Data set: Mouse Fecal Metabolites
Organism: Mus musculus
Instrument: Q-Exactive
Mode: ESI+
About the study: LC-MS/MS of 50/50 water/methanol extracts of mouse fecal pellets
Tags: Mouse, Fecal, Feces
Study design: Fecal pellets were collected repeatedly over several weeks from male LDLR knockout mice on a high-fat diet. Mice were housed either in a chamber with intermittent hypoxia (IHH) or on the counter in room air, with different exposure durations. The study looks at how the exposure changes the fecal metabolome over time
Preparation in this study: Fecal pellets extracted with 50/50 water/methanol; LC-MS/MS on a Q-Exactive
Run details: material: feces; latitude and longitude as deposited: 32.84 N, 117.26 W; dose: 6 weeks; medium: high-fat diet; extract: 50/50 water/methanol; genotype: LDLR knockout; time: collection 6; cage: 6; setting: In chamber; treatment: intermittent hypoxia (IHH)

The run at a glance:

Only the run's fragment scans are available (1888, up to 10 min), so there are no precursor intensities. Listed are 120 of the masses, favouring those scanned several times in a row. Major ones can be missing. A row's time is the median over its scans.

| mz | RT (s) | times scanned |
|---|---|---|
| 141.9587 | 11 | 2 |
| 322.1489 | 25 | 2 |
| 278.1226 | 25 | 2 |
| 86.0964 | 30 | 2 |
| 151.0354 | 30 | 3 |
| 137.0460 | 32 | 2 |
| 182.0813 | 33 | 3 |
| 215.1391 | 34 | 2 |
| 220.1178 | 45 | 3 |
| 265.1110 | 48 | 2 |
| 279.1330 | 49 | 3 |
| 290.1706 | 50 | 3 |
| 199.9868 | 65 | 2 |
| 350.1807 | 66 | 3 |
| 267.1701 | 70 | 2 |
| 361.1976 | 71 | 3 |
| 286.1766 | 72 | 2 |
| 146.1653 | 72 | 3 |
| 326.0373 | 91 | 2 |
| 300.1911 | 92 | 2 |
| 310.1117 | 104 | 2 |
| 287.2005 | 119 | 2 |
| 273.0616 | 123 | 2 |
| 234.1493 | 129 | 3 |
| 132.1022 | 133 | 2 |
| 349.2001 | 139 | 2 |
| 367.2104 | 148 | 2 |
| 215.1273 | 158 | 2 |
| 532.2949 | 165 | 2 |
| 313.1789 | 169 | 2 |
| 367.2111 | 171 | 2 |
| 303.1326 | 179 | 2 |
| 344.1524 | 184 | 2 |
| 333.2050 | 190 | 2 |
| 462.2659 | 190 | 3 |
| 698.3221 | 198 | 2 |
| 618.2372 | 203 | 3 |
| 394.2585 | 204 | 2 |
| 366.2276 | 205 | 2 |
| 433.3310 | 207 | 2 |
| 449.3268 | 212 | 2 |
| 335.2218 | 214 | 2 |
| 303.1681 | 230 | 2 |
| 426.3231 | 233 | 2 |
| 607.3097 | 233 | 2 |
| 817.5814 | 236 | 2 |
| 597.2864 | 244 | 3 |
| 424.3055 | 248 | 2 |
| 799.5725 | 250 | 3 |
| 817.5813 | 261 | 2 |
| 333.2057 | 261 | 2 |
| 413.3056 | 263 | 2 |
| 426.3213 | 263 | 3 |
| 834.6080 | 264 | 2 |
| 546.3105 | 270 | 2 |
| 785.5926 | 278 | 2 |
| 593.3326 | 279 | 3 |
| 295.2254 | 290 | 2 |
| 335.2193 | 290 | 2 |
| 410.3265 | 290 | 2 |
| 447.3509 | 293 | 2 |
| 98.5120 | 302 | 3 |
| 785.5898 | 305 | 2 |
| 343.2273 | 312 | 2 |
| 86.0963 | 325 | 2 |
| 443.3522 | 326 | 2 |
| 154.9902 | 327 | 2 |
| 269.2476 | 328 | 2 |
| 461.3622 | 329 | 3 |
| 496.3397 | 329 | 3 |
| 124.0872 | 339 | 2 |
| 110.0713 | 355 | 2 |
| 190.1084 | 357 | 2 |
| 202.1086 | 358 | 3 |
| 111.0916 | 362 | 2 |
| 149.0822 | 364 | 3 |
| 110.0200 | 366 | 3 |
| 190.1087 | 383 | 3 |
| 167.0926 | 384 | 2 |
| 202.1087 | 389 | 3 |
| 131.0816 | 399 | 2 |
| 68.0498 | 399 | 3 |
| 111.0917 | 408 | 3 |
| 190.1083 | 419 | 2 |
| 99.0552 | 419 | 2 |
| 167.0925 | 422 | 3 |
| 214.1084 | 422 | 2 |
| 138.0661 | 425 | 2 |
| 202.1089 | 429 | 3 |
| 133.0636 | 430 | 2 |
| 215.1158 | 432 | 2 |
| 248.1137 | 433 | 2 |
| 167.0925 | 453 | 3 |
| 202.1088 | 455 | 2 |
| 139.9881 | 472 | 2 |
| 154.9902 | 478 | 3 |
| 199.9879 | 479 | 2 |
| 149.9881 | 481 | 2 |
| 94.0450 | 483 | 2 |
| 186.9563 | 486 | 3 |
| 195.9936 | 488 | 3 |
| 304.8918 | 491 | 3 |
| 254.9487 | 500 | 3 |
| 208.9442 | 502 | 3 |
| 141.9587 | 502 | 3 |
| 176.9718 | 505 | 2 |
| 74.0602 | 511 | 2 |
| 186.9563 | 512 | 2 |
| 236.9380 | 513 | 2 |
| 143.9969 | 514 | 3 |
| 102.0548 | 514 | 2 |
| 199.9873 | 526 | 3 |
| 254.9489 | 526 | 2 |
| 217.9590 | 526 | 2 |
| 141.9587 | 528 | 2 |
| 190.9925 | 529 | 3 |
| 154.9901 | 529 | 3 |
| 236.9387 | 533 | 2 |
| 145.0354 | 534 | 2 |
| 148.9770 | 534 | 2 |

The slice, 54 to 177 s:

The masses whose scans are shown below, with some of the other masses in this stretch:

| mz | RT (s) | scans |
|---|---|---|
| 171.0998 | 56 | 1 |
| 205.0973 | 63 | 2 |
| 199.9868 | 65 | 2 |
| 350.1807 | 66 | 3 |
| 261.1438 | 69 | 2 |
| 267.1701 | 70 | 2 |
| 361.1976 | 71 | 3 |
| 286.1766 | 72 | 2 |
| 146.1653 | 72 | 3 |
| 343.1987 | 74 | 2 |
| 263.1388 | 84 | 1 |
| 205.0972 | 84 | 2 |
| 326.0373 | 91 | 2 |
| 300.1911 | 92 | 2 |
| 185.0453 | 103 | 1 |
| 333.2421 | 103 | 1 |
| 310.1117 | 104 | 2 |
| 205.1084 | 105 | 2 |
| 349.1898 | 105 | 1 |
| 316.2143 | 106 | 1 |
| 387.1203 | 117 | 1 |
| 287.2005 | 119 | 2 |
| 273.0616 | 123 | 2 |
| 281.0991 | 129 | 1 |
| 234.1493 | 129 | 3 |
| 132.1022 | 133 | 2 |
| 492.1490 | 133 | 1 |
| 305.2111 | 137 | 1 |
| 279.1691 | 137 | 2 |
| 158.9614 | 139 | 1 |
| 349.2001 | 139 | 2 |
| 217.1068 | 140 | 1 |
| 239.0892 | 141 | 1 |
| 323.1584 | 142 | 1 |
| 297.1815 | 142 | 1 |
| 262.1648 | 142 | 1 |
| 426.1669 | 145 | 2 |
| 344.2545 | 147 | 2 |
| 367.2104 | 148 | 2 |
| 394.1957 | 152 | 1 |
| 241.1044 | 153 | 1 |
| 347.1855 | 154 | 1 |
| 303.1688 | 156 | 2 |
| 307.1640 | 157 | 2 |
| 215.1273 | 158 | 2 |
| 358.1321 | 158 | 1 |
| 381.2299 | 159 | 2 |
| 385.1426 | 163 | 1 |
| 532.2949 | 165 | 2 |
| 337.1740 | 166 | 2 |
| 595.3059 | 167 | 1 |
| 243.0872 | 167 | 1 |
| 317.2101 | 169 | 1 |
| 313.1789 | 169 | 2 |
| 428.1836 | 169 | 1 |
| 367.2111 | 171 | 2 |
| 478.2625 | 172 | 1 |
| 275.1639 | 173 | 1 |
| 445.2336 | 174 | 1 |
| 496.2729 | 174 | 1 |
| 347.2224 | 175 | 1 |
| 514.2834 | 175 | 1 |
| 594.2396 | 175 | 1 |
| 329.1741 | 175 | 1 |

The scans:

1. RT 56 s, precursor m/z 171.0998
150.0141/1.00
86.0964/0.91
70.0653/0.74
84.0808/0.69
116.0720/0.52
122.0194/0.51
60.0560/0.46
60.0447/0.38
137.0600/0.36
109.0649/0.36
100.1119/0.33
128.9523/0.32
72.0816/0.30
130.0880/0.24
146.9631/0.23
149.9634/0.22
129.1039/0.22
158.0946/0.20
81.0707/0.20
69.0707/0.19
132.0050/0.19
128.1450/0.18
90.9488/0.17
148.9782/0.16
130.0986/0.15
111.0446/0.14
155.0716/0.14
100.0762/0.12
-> Small ions: 111.0446 C6H7O2+, 100.0762 C5H10NO+.

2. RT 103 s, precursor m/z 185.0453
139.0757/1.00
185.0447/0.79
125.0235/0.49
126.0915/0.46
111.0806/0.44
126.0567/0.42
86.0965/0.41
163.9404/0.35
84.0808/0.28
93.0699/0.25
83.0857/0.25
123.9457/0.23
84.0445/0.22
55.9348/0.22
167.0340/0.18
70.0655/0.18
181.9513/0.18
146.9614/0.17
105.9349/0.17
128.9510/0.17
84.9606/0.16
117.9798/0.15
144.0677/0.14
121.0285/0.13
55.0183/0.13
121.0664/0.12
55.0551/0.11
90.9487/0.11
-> Precursor loses H2O to 167.0340, C2H4O2 to 125.0235, CH2O2 + H2O to 121.0285. Small ions: 55.0551 C4H7+, 55.0183 C3H3O+.

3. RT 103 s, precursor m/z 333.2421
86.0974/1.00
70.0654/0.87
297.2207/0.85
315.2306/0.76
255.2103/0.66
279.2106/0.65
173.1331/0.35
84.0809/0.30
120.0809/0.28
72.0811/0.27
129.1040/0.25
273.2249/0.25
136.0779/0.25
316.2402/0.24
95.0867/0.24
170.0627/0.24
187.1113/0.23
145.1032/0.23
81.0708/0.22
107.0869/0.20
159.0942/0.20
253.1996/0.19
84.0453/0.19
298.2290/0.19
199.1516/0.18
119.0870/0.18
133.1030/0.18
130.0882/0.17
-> Precursor loses H2O to 315.2306, 2 H2O to 297.2207, 3 H2O to 279.2106. Small ions: 173.1331 C13H17+, 120.0809 C8H10N+, 86.0974 C5H12N+, 84.0809 C5H10N+, 84.0453 C4H6NO+, 81.0708 C6H9+, 72.0811 C4H10N+, 70.0654 C4H8N+. Commonly read as 120.0809 (phenylalanine immonium), 86.0974 (leucine or isoleucine immonium), 84.0809 (lysine or pipecolate immonium), though other structures fit.

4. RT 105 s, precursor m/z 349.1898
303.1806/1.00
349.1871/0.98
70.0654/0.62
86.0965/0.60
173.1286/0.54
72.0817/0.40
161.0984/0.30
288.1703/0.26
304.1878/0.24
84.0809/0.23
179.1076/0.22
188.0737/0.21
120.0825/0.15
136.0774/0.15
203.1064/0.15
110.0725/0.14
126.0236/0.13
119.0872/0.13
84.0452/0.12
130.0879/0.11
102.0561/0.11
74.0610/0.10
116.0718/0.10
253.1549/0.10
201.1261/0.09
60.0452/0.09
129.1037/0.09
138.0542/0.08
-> Small ions: 86.0965 C5H12N+, 84.0809 C5H10N+, 84.0452 C4H6NO+, 74.0610 C3H8NO+, 72.0817 C4H10N+, 70.0654 C4H8N+, 60.0452 C2H6NO+. Commonly read as 86.0965 (leucine or isoleucine immonium), 84.0809 (lysine or pipecolate immonium), 70.0654 (proline immonium), though other structures fit.

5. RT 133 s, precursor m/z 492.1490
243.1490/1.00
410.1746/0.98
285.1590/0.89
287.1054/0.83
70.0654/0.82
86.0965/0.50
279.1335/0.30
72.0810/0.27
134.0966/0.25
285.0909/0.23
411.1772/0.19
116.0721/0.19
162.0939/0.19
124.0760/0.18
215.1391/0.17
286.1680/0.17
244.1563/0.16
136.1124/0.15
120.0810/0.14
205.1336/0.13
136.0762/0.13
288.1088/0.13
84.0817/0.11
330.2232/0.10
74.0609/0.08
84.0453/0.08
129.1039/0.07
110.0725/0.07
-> Small ions: 136.1124 C9H14N+, 136.0762 C8H10NO+, 134.0966 C9H12N+, 124.0760 C7H10NO+, 120.0810 C8H10N+, 86.0965 C5H12N+, 84.0817 C5H10N+, 84.0453 C4H6NO+, 74.0609 C3H8NO+, 72.0810 C4H10N+, 70.0654 C4H8N+. Commonly read as 86.0965 (leucine or isoleucine immonium), 70.0654 (proline immonium), though other structures fit.

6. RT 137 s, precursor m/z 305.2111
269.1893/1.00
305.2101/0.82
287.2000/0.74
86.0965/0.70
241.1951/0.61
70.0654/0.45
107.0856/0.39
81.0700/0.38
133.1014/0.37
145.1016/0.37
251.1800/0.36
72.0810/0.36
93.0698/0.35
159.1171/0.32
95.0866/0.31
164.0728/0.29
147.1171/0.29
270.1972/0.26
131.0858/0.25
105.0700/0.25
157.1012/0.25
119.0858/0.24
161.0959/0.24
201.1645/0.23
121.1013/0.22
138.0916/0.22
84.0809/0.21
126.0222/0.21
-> Precursor loses H2O to 287.2000, 2 H2O to 269.1893, 3 H2O to 251.1800, CH2O2 + H2O to 241.1951. Small ions: 159.1171 C12H15+, 157.1012 C12H13+, 147.1171 C11H15+, 145.1016 C11H13+, 133.1014 C10H13+, 131.0858 C10H11+, 121.1013 C9H13+, 119.0858 C9H11+, 107.0856 C8H11+, 105.0700 C8H9+, 95.0866 C7H11+, 93.0698 C7H9+, 86.0965 C5H12N+, 84.0809 C5H10N+, 81.0700 C6H9+, 72.0810 C4H10N+, 70.0654 C4H8N+. Commonly read as 86.0965 (leucine or isoleucine immonium), 84.0809 (lysine or pipecolate immonium), 70.0654 (proline immonium), though other structures fit.

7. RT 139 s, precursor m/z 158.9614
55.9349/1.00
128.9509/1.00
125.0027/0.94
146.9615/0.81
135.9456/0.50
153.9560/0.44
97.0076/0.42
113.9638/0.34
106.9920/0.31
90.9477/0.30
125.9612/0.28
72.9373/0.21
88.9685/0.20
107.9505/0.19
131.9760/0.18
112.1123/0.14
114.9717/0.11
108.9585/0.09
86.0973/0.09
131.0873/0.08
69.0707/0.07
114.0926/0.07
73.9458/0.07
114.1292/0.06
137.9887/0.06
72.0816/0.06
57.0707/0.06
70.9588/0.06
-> Reads as salt cluster ion. Confidence 0.80.

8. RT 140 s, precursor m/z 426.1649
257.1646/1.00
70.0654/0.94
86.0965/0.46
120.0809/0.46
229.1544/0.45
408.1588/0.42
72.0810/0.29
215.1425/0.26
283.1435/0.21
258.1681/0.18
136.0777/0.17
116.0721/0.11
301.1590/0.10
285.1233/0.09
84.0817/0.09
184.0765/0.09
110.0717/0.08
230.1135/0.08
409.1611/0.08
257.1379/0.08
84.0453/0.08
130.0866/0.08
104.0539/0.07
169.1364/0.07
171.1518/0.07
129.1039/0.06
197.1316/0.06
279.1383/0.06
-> Tentative formulas, best first: C22H24N3O6+ 0.30. Small ions: 130.0866 C6H12NO2+, 120.0809 C8H10N+, 86.0965 C5H12N+, 84.0817 C5H10N+, 84.0453 C4H6NO+, 72.0810 C4H10N+, 70.0654 C4H8N+. Commonly read as 120.0809 (phenylalanine immonium), 86.0965 (leucine or isoleucine immonium), 70.0654 (proline immonium), though other structures fit.

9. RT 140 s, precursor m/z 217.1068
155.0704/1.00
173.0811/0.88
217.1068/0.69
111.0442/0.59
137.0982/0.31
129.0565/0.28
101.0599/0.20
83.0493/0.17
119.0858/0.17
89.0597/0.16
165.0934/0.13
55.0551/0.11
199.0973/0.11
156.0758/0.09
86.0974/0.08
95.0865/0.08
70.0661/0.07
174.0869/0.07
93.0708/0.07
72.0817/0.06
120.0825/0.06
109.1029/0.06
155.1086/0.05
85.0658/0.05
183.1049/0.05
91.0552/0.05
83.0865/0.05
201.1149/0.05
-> Ion C10H17O5+, likely [M+H]+ of C10H16O5; structure open. Confidence 0.78.
Fragment ions:
  m/z 55.0551 C4H7+
  m/z 83.0493 C5H7O+
  m/z 83.0865 C6H11+
  m/z 85.0658 C5H9O+
  m/z 89.0597 C4H9O2+
  m/z 91.0552 C7H7+
  m/z 93.0708 C7H9+
  m/z 95.0865 C7H11+
  m/z 101.0599 C5H9O2+
  m/z 111.0442 C6H7O2+
  m/z 119.0858 C9H11+
  m/z 155.0704 C8H11O3+ loss of C2H6O2
  m/z 173.0811 C8H13O4+ loss of C2H4O
  m/z 199.0973 C10H15O4+ loss of H2O
  m/z 217.1068 precursor
Structure candidates, most likely first:
  Lactone G (AA-DEG), O=C1CCCCC(=O)OCCOCCO1 as [M+H]+, p=0.10
  bis(2-hydroxyethyl) hexanedioate, O=C(CCCCC(=O)OCCO)OCCO as [M+H-H2O]+, p=0.05
  something else, p=0.85

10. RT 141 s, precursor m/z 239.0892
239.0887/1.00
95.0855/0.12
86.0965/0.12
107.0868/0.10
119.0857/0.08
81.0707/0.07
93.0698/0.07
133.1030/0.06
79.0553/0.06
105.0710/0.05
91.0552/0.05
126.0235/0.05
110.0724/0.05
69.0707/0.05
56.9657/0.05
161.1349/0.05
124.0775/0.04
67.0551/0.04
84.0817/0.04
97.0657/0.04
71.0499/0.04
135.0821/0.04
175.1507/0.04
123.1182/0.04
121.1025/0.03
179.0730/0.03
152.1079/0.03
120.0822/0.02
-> Appears at about the same time as scan 9, and the two masses fit one molecule, C10H16O5, as [M+H]+ there and [M+Na]+ here. From this scan alone: Small ions: 97.0657 C6H9O+, 95.0855 C7H11+, 93.0698 C7H9+, 86.0965 C5H12N+, 81.0707 C6H9+, 79.0553 C6H7+, 71.0499 C4H7O+, 69.0707 C5H9+, 67.0551 C5H7+. Commonly read as 86.0965 (leucine or isoleucine immonium), though other structures fit.

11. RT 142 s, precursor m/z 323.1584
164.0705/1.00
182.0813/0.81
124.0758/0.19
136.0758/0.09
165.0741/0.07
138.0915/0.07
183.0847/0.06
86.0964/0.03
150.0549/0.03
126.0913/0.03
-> Best ion formula, uncertain: C16H23N2O5+. Confidence 0.51.
Fragment ions:
  m/z 124.0758 C7H10NO+
  m/z 136.0758 C8H10NO+
  m/z 138.0915 C8H12NO+
  m/z 164.0705 C9H10NO2+
  m/z 182.0813 C9H12NO3+

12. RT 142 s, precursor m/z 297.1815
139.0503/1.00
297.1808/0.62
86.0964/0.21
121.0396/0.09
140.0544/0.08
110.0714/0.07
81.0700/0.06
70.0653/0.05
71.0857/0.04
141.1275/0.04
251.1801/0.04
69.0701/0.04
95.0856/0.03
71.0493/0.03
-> Best ion formula, uncertain: C15H25N2O4+. This ion alone may not settle the call. Confidence 0.76.
Fragment ions:
  m/z 69.0701 C5H9+
  m/z 70.0653 C4H8N+
  m/z 71.0857 C5H11+
  m/z 81.0700 C6H9+
  m/z 86.0964 C5H12N+
  m/z 121.0396 C6H5N2O+
  m/z 139.0503 C6H7N2O2+
  m/z 141.1275 C9H17O+
  m/z 297.1808 precursor

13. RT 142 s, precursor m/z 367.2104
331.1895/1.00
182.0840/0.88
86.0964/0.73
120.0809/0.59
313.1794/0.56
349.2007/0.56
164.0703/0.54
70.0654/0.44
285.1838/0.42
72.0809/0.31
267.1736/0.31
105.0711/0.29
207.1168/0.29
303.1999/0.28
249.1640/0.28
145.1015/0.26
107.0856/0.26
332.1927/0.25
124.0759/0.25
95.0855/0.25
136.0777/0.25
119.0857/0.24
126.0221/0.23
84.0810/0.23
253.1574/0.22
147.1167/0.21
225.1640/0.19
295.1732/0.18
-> Precursor loses H2O to 349.2007, 2 H2O to 331.1895, 3 H2O to 313.1794. Small ions: 147.1167 C11H15+, 145.1015 C11H13+, 120.0809 C8H10N+, 119.0857 C9H11+, 107.0856 C8H11+, 95.0855 C7H11+, 86.0964 C5H12N+, 84.0810 C5H10N+, 72.0809 C4H10N+, 70.0654 C4H8N+. Commonly read as 120.0809 (phenylalanine immonium), 86.0964 (leucine or isoleucine immonium), 84.0810 (lysine or pipecolate immonium), though other structures fit.

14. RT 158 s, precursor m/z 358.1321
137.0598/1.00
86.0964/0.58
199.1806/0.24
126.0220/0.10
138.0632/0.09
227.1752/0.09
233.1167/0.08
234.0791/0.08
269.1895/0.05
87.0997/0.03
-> Best ion formula, uncertain: C16H24NO6S+. Confidence 0.51.
Fragment ions:
  m/z 86.0964 C5H12N+
  m/z 126.0220 C2H8NO3S+
  m/z 137.0598 C8H9O2+
  m/z 233.1167 C14H17O3+
  m/z 234.0791 C9H16NO4S+

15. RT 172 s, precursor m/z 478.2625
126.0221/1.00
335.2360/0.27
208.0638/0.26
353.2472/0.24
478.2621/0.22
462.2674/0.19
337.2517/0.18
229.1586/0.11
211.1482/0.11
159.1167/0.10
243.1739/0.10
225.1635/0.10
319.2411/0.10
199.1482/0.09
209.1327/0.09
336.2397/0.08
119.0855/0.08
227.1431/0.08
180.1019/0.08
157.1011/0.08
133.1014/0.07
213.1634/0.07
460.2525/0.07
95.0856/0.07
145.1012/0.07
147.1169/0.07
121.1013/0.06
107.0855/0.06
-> Composition C26H40NO5S+; not identified further. Confidence 0.94. Likely class: Steroids and steroid derivatives. A better scan would help confirm this.
Fragment ions:
  m/z 95.0856 C7H11+
  m/z 107.0855 C8H11+
  m/z 119.0855 C9H11+
  m/z 121.1013 C9H13+
  m/z 126.0221 C2H8NO3S+
  m/z 133.1014 C10H13+
  m/z 145.1012 C11H13+
  m/z 147.1169 C11H15+
  m/z 157.1011 C12H13+
  m/z 159.1167 C12H15+
  m/z 180.1019 C10H14NO2+
  m/z 199.1482 C15H19+
  m/z 208.0638 C7H14NO4S+
  m/z 209.1327 C16H17+
  m/z 211.1482 C16H19+
  m/z 213.1634 C16H21+
  m/z 225.1635 C17H21+
  m/z 227.1431 C16H19O+
  m/z 229.1586 C16H21O+
  m/z 243.1739 C17H23O+
  m/z 319.2411 C24H31+
  m/z 335.2360 C24H31O+
  m/z 337.2517 C24H33O+
  m/z 353.2472 C24H33O2+
  m/z 460.2525 C26H38NO4S+ loss of H2O
  m/z 478.2621 precursor

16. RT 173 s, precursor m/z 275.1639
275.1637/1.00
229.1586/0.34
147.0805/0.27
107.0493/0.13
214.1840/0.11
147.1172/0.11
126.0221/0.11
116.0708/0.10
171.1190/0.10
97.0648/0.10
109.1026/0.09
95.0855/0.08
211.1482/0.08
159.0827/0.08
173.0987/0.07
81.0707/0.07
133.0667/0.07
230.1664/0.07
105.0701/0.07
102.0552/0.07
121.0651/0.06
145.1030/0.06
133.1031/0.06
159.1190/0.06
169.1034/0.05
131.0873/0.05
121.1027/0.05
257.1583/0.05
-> [M+H]+ of C17H22O3; best candidate, uncertain: Podocarpic acid, CC1(C(=O)O)CCCC2(C)c3cc(O)ccc3CCC12. Confidence 0.53.
Fragment ions:
  m/z 81.0707 C6H9+
  m/z 95.0855 C7H11+
  m/z 97.0648 C6H9O+
  m/z 105.0701 C8H9+
  m/z 107.0493 C7H7O+
  m/z 121.0651 C8H9O+
  m/z 147.0805 C10H11O+
  m/z 147.1172 C11H15+
  m/z 211.1482 C16H19+ loss of CH2O2 + H2O
  m/z 229.1586 C16H21O+ loss of CH2O2
  m/z 230.1664 C16H22O+•
  m/z 275.1637 precursor
Structure candidates for C17H22O3 [M+H]+, most likely first:
  Podocarpic acid, CC1(C(=O)O)CCCC2(C)c3cc(O)ccc3CCC12, p=0.53
  13-Hydroxy-8,11,13-podocarpatrien-18-oic acid, CC1(C(=O)O)CCCC2(C)c3ccc(O)cc3CCC12, p=0.16
  something else, p=0.31

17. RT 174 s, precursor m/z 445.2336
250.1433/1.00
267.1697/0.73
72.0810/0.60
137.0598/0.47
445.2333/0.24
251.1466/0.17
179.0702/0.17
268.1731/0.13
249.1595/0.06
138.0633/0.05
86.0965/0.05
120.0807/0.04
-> [M+H]+ of C24H32N2O6; best candidate, uncertain: JBIR-94, COc1cc(CCC(=O)NCCCCNC(=O)CCc2ccc(O)c(OC)c2)ccc1O. Confidence 0.69. Likely class: Phenols.
Fragment ions:
  m/z 72.0810 C4H10N+
  m/z 86.0965 C5H12N+
  m/z 137.0598 C8H9O2+
  m/z 179.0702 C10H11O3+
  m/z 249.1595 C14H21N2O2+
  m/z 250.1433 C14H20NO3+
  m/z 267.1697 C14H23N2O3+
  m/z 445.2333 precursor
Structure candidates for C24H32N2O6 [M+H]+, most likely first:
  JBIR-94, COc1cc(CCC(=O)NCCCCNC(=O)CCc2ccc(O)c(OC)c2)ccc1O, p=0.69
  something else, p=0.31

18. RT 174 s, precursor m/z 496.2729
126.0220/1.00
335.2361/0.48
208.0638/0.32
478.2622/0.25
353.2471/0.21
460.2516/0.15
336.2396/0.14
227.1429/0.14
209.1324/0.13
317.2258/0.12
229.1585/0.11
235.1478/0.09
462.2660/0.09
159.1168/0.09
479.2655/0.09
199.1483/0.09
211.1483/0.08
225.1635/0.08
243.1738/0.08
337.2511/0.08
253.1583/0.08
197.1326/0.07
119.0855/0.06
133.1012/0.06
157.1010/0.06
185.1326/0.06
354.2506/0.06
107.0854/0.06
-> Ion C26H42NO6S+, likely [M+H-H2O]+ of C26H43NO7S; structure open. Confidence 0.78. Likely class: Steroids and steroid derivatives.
Fragment ions:
  m/z 107.0854 C8H11+
  m/z 119.0855 C9H11+
  m/z 126.0220 C2H8NO3S+
  m/z 133.1012 C10H13+
  m/z 157.1010 C12H13+
  m/z 159.1168 C12H15+
  m/z 185.1326 C14H17+
  m/z 197.1326 C15H17+
  m/z 199.1483 C15H19+
  m/z 208.0638 C7H14NO4S+
  m/z 209.1324 C16H17+
  m/z 211.1483 C16H19+
  m/z 225.1635 C17H21+
  m/z 227.1429 C16H19O+
  m/z 229.1585 C16H21O+
  m/z 235.1478 C18H19+
  m/z 243.1738 C17H23O+
  m/z 253.1583 C18H21O+
  m/z 317.2258 C24H29+
  m/z 335.2361 C24H31O+
  m/z 337.2511 C24H33O+
  m/z 353.2471 C24H33O2+
  m/z 460.2516 C26H38NO4S+ loss of 2 H2O
  m/z 478.2622 C26H40NO5S+ loss of H2O
Structure candidates, most likely first:
  CC(CCC(=O)NCCS(=O)(=O)O)C1CCC2C3=CCC4CC(O)CCC4(C)C3=CC(O)C21C as [M+H]+ (in silico), p=0.10
  CC(CCC(=O)NCCS(=O)(=O)O)C1CCC2C3C(O)CC4CC(=O)CCC4(C)C3CC(O)C12C as [M+H-H2O]+, p=0.09
  something else, p=0.81

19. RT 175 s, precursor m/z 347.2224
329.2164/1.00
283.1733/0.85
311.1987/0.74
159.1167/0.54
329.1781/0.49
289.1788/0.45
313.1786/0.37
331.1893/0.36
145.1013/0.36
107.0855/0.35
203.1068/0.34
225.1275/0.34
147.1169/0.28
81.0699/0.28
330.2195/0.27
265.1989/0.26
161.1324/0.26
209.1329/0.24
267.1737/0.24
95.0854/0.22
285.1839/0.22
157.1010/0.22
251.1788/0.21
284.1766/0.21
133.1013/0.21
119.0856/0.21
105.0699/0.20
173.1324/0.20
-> Ion C21H31O4+, likely [M+H]+ of C21H30O4; structure open. Confidence 0.82.
Fragment ions:
  m/z 81.0699 C6H9+
  m/z 95.0854 C7H11+
  m/z 105.0699 C8H9+
  m/z 107.0855 C8H11+
  m/z 119.0856 C9H11+
  m/z 133.1013 C10H13+
  m/z 145.1013 C11H13+
  m/z 147.1169 C11H15+
  m/z 157.1010 C12H13+
  m/z 159.1167 C12H15+
  m/z 161.1324 C12H17+
  m/z 173.1324 C13H17+
  m/z 203.1068 C13H15O2+
  m/z 251.1788 C19H23+
  m/z 267.1737 C19H23O+
  m/z 285.1839 C19H25O2+ loss of C2H6O2
  m/z 289.1788 C18H25O3+ loss of C3H6O
  m/z 311.1987 C21H27O2+ loss of 2 H2O
  m/z 313.1786 C20H25O3+
  m/z 331.1893 C20H27O4+ loss of CH4

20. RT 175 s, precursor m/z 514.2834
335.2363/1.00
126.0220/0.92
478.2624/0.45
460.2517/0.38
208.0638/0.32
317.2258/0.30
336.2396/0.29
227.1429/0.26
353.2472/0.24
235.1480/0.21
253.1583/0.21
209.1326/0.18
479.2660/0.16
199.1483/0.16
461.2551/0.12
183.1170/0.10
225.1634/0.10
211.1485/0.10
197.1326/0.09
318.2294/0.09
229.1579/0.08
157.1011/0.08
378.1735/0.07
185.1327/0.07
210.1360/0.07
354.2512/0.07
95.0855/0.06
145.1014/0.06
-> Elutes with scan 18, and the two masses fit one molecule, C26H43NO7S, as [M+H-H2O]+ there and [M+H]+ here. [M+H]+ of C26H43NO7S; best candidate, uncertain: 7-oxo-taurodeoxycholate, CC(CCC(=O)NCCS(=O)(=O)O)C1CCC2C3C(=O)CC4CC(O)CCC4(C)C3CC(O)C12C. Confidence 0.54. Likely class: Steroids and steroid derivatives.
Fragment ions:
  m/z 95.0855 C7H11+
  m/z 126.0220 C2H8NO3S+
  m/z 145.1014 C11H13+
  m/z 157.1011 C12H13+
  m/z 183.1170 C14H15+
  m/z 185.1327 C14H17+
  m/z 197.1326 C15H17+
  m/z 199.1483 C15H19+
  m/z 208.0638 C7H14NO4S+
  m/z 209.1326 C16H17+
  m/z 211.1485 C16H19+
  m/z 225.1634 C17H21+
  m/z 227.1429 C16H19O+
  m/z 229.1579 C16H21O+
  m/z 235.1480 C18H19+
  m/z 253.1583 C18H21O+
  m/z 317.2258 C24H29+
  m/z 335.2363 C24H31O+
  m/z 353.2472 C24H33O2+
  m/z 460.2517 C26H38NO4S+ loss of 3 H2O
  m/z 478.2624 C26H40NO5S+ loss of 2 H2O
Structure candidates for C26H43NO7S [M+H]+, most likely first:
  7-oxo-taurodeoxycholate, CC(CCC(=O)NCCS(=O)(=O)O)C1CCC2C3C(=O)CC4CC(O)CCC4(C)C3CC(O)C12C, p=0.54
  something else, p=0.46

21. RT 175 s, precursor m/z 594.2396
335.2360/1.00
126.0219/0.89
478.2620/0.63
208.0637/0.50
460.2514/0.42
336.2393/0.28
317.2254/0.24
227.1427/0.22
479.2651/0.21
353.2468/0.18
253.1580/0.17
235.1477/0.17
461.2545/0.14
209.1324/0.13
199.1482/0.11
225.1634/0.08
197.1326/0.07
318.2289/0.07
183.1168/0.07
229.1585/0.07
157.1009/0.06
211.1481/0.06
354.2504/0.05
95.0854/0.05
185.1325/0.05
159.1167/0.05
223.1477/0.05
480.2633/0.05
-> Ion C26H44NO10S2+, likely [M+H]+ of C26H43NO10S2; structure open. Confidence 0.75. Likely class: Steroids and steroid derivatives.
Fragment ions:
  m/z 95.0854 C7H11+
  m/z 126.0219 C2H8NO3S+
  m/z 157.1009 C12H13+
  m/z 159.1167 C12H15+
  m/z 183.1168 C14H15+
  m/z 185.1325 C14H17+
  m/z 197.1326 C15H17+
  m/z 199.1482 C15H19+
  m/z 208.0637 C7H14NO4S+
  m/z 209.1324 C16H17+
  m/z 211.1481 C16H19+
  m/z 223.1477 C17H19+
  m/z 225.1634 C17H21+
  m/z 227.1427 C16H19O+
  m/z 229.1585 C16H21O+
  m/z 235.1477 C18H19+
  m/z 253.1580 C18H21O+
  m/z 317.2254 C24H29+
  m/z 335.2360 C24H31O+
  m/z 353.2468 C24H33O2+
  m/z 460.2514 C22H38NO9+
  m/z 478.2620 C22H40NO10+
  m/z 480.2633 C22H42NO8S+

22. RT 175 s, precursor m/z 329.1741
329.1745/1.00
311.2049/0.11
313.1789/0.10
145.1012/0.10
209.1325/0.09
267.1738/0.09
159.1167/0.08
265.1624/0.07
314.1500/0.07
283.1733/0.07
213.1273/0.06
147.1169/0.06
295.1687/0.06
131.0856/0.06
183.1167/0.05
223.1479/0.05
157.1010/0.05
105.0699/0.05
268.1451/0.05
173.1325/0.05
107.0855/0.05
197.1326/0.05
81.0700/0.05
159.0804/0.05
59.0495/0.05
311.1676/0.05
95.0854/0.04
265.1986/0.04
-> Best ion formula, uncertain: C20H25O4+. A better scan would help confirm this. Confidence 0.68.
Fragment ions:
  m/z 59.0495 C3H7O+
  m/z 81.0700 C6H9+
  m/z 95.0854 C7H11+
  m/z 105.0699 C8H9+
  m/z 107.0855 C8H11+
  m/z 131.0856 C10H11+
  m/z 145.1012 C11H13+
  m/z 147.1169 C11H15+
  m/z 157.1010 C12H13+
  m/z 159.0804 C11H11O+
  m/z 159.1167 C12H15+
  m/z 173.1325 C13H17+
  m/z 183.1167 C14H15+
  m/z 197.1326 C15H17+
  m/z 209.1325 C16H17+
  m/z 213.1273 C15H17O+
  m/z 223.1479 C17H19+
  m/z 267.1738 C19H23O+ loss of CH2O3
  m/z 268.1451 C18H20O2+•
  m/z 314.1500 C19H22O4+•
  m/z 329.1745 precursor

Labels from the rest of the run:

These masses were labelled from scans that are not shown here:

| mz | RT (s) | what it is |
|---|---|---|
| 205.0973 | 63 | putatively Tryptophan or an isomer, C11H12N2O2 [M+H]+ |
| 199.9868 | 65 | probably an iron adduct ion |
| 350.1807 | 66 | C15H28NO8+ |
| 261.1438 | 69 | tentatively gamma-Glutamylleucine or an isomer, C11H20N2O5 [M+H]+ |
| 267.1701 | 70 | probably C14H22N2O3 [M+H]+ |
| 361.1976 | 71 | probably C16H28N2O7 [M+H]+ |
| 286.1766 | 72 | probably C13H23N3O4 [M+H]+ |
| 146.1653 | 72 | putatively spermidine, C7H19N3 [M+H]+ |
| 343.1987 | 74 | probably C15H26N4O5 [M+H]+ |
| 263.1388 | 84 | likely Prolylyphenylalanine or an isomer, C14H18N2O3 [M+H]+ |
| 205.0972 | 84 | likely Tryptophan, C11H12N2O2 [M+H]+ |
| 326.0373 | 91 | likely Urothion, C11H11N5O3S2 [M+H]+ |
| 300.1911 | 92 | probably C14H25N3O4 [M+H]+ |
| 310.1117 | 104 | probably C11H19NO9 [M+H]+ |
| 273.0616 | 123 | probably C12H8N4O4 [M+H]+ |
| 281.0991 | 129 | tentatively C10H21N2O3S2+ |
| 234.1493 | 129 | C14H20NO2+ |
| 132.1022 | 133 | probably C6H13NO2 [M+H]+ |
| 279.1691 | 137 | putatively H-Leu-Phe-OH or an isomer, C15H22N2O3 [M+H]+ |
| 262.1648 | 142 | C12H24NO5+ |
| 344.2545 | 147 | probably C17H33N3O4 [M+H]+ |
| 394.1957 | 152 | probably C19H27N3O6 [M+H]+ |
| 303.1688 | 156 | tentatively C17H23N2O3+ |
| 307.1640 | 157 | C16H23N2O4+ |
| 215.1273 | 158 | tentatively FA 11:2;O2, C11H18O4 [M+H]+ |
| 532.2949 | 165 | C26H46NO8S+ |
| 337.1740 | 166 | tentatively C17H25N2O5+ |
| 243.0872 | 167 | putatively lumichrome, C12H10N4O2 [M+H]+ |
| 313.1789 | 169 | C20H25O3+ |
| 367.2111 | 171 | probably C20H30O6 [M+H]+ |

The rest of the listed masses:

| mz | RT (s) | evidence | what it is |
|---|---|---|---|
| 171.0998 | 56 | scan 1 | unknown |
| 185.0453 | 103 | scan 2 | unknown |
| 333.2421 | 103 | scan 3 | unknown |
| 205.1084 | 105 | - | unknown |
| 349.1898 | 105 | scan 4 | unknown |
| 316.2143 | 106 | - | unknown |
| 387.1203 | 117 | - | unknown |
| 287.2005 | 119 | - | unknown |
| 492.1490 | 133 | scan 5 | unknown |
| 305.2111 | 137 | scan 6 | unknown |
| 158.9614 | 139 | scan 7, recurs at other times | probably a salt cluster ion (perhaps background, or a peak's tail) |
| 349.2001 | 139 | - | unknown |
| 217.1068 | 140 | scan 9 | probably C10H16O5 [M+H]+ |
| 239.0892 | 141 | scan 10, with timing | probably [M+Na]+ of the molecule that gives 217.1068 (C10H16O5) |
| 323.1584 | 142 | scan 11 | tentatively C16H23N2O5+ |
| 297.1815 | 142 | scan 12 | tentatively C15H25N2O4+ |
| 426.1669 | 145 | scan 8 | unknown |
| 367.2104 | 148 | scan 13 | unknown |
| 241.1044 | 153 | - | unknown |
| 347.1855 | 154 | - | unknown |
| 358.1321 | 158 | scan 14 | tentatively C16H24NO6S+ |
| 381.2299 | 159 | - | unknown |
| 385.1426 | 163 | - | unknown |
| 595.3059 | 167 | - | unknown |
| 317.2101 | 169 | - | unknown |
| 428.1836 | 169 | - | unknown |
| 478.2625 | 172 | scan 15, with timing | probably [M+H-2H2O]+ of the molecule that gives 514.2834 (tentatively 7-oxo-taurodeoxycholate) |
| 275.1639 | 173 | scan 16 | tentatively Podocarpic acid, C17H22O3 [M+H]+ |
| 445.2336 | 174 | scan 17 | tentatively JBIR-94, C24H32N2O6 [M+H]+ |
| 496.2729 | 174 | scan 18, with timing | probably [M+H-H2O]+ of the molecule that gives 514.2834 (tentatively 7-oxo-taurodeoxycholate) |
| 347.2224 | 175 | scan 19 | probably C21H30O4 [M+H]+ |
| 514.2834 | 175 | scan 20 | tentatively 7-oxo-taurodeoxycholate, C26H43NO7S [M+H]+ |
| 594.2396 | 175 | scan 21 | probably C26H43NO10S2 [M+H]+ |
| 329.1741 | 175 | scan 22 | tentatively C20H25O4+ |

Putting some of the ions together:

- At 140 s, 2 masses probably come from one molecule, C10H16O5: 217.1068 [M+H]+ and 239.0892 [M+Na]+.
- At 175 s, 3 masses probably come from one molecule, tentatively 7-oxo-taurodeoxycholate (C26H43NO7S): 514.2834 [M+H]+, 496.2729 [M+H-H2O]+ and 478.2625 [M+H-2H2O]+.